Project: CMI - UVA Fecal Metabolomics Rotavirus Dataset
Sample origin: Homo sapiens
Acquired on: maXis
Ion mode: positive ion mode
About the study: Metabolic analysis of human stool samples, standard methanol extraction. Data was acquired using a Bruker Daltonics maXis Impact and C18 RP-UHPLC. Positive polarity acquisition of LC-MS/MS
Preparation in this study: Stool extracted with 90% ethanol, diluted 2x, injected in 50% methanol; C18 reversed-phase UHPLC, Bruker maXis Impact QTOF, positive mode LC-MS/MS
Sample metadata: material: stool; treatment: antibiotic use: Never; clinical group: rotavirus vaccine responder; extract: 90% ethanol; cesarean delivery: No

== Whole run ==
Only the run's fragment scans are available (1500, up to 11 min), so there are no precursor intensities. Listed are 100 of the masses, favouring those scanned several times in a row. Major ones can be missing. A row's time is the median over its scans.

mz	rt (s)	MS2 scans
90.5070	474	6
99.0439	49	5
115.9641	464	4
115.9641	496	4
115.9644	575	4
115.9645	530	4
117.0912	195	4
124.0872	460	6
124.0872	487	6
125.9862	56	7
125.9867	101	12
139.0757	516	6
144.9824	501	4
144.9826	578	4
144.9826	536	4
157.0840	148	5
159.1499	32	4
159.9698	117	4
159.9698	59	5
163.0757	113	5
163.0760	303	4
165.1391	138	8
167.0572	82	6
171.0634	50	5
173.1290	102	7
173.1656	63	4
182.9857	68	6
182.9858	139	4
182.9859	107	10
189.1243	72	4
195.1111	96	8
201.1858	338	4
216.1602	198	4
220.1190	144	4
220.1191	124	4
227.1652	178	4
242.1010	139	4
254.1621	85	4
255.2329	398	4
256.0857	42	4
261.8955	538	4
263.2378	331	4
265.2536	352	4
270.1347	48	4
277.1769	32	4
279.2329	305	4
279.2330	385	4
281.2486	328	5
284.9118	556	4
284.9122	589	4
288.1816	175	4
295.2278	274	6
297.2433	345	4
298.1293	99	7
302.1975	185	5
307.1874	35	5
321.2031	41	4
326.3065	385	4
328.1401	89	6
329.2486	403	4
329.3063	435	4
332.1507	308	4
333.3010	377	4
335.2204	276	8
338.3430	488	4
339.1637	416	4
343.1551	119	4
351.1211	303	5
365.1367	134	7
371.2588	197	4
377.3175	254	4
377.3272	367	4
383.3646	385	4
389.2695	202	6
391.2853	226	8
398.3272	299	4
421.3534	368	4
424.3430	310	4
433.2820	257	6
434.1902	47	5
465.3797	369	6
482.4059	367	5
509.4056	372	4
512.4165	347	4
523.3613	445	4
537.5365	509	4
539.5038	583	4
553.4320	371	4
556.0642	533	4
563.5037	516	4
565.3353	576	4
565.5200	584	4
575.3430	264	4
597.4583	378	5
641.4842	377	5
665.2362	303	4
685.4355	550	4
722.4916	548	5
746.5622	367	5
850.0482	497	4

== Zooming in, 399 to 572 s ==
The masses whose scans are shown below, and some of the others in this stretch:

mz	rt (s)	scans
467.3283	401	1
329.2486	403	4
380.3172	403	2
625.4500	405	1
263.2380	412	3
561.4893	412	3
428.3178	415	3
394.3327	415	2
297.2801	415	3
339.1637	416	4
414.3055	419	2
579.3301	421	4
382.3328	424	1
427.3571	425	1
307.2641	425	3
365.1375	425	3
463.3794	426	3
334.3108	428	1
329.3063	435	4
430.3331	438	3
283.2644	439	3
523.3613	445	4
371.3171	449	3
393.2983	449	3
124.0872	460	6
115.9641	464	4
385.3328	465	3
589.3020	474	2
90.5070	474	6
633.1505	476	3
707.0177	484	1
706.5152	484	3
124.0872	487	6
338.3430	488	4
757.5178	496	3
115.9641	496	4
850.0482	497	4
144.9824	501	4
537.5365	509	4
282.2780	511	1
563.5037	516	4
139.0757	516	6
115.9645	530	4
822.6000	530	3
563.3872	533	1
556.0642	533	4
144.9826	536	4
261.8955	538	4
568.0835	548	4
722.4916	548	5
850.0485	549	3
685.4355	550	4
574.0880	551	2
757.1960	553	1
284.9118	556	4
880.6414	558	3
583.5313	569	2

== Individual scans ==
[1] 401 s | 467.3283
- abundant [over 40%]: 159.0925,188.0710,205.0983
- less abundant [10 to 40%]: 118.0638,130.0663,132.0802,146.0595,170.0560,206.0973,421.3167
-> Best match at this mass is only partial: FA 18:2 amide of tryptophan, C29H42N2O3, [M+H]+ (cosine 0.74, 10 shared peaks). Low-mass fragments fit 170.0560 C6H8N3O3+, 159.0925 C10H11N2+. Possible markers: 159.0925 (tryptophan immonium).

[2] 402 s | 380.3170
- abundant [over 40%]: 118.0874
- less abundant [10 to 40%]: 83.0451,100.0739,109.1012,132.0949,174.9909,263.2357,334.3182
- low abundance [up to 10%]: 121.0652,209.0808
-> The ion is C23H42NO3+. Estimated probability 0.96.
Annotated peaks: 109.1012 = C8H13+; 118.0874 = C5H12NO2+; 121.0652 = C8H9O+

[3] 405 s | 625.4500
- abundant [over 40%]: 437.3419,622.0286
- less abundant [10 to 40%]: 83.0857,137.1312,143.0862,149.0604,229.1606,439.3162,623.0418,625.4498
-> Low-mass fragments fit 143.0862 C11H11+, 83.0857 C6H11+.

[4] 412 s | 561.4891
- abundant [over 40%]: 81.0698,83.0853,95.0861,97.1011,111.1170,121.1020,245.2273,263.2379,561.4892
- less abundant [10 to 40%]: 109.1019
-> The ion is C36H65O4+. Estimated probability 1.00. Class: Fatty Acyls.
Annotated peaks: 81.0698 = C6H9+; 83.0853 = C6H11+; 95.0861 = C7H11+; 97.1011 = C7H13+; 109.1019 = C8H13+; 111.1170 = C8H15+; 121.1020 = C9H13+; 245.2273 = C18H29+; 263.2379 = C18H31O+; 561.4892 = C36H65O4+ precursor

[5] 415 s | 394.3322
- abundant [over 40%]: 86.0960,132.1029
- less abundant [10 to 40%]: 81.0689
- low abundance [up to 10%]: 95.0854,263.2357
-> Tentatively the lipid FA 18:2 amide of leucine (C24H43NO3, [M+H]+). This scan alone may not settle the call. Estimated probability 0.60.
Annotated peaks: 86.0960 = C5H12N+; 95.0854 = C7H11+; 132.1029 = C6H14NO2+

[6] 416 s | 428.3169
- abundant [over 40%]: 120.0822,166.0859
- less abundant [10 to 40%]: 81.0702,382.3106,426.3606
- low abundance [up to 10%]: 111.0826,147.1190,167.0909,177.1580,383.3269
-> Likely the lipid FA 18:2 amide of phenylalanine (C27H41NO3, [M+H]+). Estimated probability 0.74.
Annotated peaks: 81.0702 = C6H9+; 166.0859 = C9H12NO2+; 382.3106 = C26H40NO+ (loss of CH2O2)

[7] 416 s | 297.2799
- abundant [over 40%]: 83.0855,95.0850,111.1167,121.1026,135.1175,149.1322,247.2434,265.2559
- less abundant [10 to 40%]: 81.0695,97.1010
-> The ion is C19H37O2+. Estimated probability 1.00. Class: Fatty Acyls.
Annotated peaks: 81.0695 = C6H9+; 83.0855 = C6H11+; 95.0850 = C7H11+; 97.1010 = C7H13+; 111.1167 = C8H15+; 135.1175 = C10H15+; 149.1322 = C11H17+; 247.2434 = C18H31+

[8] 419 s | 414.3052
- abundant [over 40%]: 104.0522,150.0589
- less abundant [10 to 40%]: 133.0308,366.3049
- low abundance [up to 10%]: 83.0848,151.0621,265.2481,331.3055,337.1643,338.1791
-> Tentatively the lipid FA 18:1 amide of methionine (C23H43NO3S, [M+H]+). This scan alone may not settle the call. Estimated probability 0.69.
Annotated peaks: 104.0522 = C4H10NS+; 150.0589 = C5H12NO2S+

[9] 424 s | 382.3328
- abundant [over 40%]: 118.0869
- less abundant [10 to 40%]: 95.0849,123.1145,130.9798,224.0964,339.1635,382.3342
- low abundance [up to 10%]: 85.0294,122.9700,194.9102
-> Tentatively the lipid FA 18:1 amide of valine (C23H43NO3, [M+H]+). Estimated probability 0.58.
Annotated peaks: 85.0294 = C4H5O2+; 95.0849 = C7H11+; 118.0869 = C5H12NO2+

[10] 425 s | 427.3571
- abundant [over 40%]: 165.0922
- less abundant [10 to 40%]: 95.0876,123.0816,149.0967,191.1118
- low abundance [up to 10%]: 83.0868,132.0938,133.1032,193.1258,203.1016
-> Ranked ion formulas (unconfirmed): C29H47O2+, score 0.12. Low-mass fragments fit 165.0922 C10H13O2+, 149.0967 C10H13O+.

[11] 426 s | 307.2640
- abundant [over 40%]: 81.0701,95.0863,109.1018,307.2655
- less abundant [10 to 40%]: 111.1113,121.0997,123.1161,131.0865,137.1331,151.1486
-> The ion is C20H35O2+. Estimated probability 1.00.
Annotated peaks: 81.0701 = C6H9+; 95.0863 = C7H11+; 109.1018 = C8H13+; 131.0865 = C10H11+; 137.1331 = C10H17+; 151.1486 = C11H19+; 307.2655 = C20H35O2+ precursor

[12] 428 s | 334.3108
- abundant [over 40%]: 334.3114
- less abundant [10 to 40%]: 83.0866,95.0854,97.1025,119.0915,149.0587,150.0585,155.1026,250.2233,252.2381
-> Ion formula probably C22H40NO+.

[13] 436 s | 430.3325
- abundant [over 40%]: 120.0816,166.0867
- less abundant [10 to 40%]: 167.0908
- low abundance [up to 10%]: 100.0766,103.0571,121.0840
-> Ion C27H44NO3+, likely [M+H]+ of C27H43NO3; structure open. Estimated probability 0.96. Class: Carboxylic acids and derivatives.
Annotated peaks: 100.0766 = C5H10NO+; 120.0816 = C8H10N+; 166.0867 = C9H12NO2+

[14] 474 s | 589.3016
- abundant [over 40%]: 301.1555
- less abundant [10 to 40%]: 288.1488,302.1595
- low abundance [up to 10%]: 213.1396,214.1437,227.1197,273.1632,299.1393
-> Ion formula probably C33H41N4O6+. Estimated probability 0.78.
Annotated peaks: 213.1396 = C14H17N2+; 214.1437 = C11H20NO3+; 288.1488 = C16H20N2O3+•; 299.1393 = C17H19N2O3+; 301.1555 = C17H21N2O3+

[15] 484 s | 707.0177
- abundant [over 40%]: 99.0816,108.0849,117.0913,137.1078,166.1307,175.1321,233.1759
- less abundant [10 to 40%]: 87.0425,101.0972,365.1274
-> Low-mass fragments fit 137.1078 C8H13N2+, 117.0913 C6H13O2+.

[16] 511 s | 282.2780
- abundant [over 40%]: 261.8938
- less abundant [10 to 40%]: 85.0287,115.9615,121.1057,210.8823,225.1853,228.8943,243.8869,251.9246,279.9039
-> Unassigned.

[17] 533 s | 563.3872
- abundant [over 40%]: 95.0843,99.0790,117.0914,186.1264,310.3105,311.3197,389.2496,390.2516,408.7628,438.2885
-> Low-mass fragments fit 117.0914 C6H13O2+.

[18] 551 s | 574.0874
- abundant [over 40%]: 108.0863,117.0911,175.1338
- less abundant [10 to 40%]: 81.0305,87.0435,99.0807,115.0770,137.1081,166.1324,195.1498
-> Low-mass fragments fit 137.1081 C8H13N2+, 99.0807 C6H11O+.

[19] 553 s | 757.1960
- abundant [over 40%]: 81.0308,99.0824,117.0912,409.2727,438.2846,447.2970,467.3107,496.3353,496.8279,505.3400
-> Low-mass fragments fit 117.0912 C6H13O2+.

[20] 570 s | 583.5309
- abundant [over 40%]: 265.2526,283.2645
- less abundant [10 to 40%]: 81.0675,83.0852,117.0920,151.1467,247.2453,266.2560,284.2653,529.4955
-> The ion is C36H71O5+. Estimated probability 0.95.
Chance of each structure for C36H70O5 [M+H]+: 0.22 12-(7-hydroxyoctadecanoyloxy)octadecanoic acid, CCCCCCCCCCCC(O)CCCCCC(=O)OC(CCCCCC)CCCCCCCCCCC(=O)O; 0.08 12-(12-hydroxyoctadecanoyloxy)octadecanoic acid, CCCCCCC(O)CCCCCCCCCCC(=O)OC(CCCCCC)CCCCCCCCCCC(=O)O; 0.03 2-(18-hydroxyoctadecanoyloxy)octadecanoic acid, CCCCCCCCCCCCCCCCC(OC(=O)CCCCCCCCCCCCCCCCCO)C(=O)O; 0.67 other
Annotated peaks: 83.0852 = C6H11+; 117.0920 = C6H13O2+; 265.2526 = C18H33O+; 283.2645 = C18H35O2+

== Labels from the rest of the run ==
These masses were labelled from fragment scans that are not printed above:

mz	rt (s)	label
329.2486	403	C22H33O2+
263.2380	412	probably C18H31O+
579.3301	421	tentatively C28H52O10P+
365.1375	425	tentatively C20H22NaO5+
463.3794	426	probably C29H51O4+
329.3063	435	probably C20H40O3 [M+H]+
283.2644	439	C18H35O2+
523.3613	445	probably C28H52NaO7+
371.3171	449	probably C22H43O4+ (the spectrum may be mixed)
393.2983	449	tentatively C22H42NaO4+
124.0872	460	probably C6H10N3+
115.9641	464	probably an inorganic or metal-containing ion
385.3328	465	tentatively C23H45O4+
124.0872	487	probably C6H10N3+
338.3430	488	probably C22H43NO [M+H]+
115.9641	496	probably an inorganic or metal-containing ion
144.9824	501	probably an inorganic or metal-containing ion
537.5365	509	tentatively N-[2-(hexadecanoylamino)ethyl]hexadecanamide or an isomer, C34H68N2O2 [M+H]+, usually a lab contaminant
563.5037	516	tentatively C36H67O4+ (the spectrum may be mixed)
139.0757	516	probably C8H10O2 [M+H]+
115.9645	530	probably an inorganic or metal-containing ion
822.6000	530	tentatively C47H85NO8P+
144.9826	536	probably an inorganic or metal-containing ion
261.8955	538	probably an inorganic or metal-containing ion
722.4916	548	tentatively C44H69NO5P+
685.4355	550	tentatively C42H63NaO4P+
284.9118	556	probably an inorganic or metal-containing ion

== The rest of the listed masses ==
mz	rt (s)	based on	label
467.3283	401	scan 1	unlabelled
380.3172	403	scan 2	C23H42NO3+
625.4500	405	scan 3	unlabelled
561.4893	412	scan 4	C36H65O4+
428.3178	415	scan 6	likely FA 18:2 amide of phenylalanine, C27H41NO3 [M+H]+
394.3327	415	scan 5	tentatively FA 18:2 amide of leucine, C24H43NO3 [M+H]+
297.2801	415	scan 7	C19H37O2+
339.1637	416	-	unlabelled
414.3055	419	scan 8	tentatively FA 18:1 amide of methionine, C23H43NO3S [M+H]+
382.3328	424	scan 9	tentatively FA 18:1 amide of valine, C23H43NO3 [M+H]+
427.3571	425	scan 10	unlabelled
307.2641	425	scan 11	C20H35O2+
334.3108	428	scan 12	tentatively C22H40NO+
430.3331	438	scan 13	probably C27H43NO3 [M+H]+
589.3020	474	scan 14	tentatively C33H41N4O6+
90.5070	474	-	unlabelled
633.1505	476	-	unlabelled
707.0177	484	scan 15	unlabelled
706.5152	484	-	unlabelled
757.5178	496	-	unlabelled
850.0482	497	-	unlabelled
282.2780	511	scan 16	unlabelled
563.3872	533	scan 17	unlabelled
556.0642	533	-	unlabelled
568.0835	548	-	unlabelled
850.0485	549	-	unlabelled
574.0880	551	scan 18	unlabelled
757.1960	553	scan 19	unlabelled
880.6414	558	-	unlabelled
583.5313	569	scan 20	C36H71O5+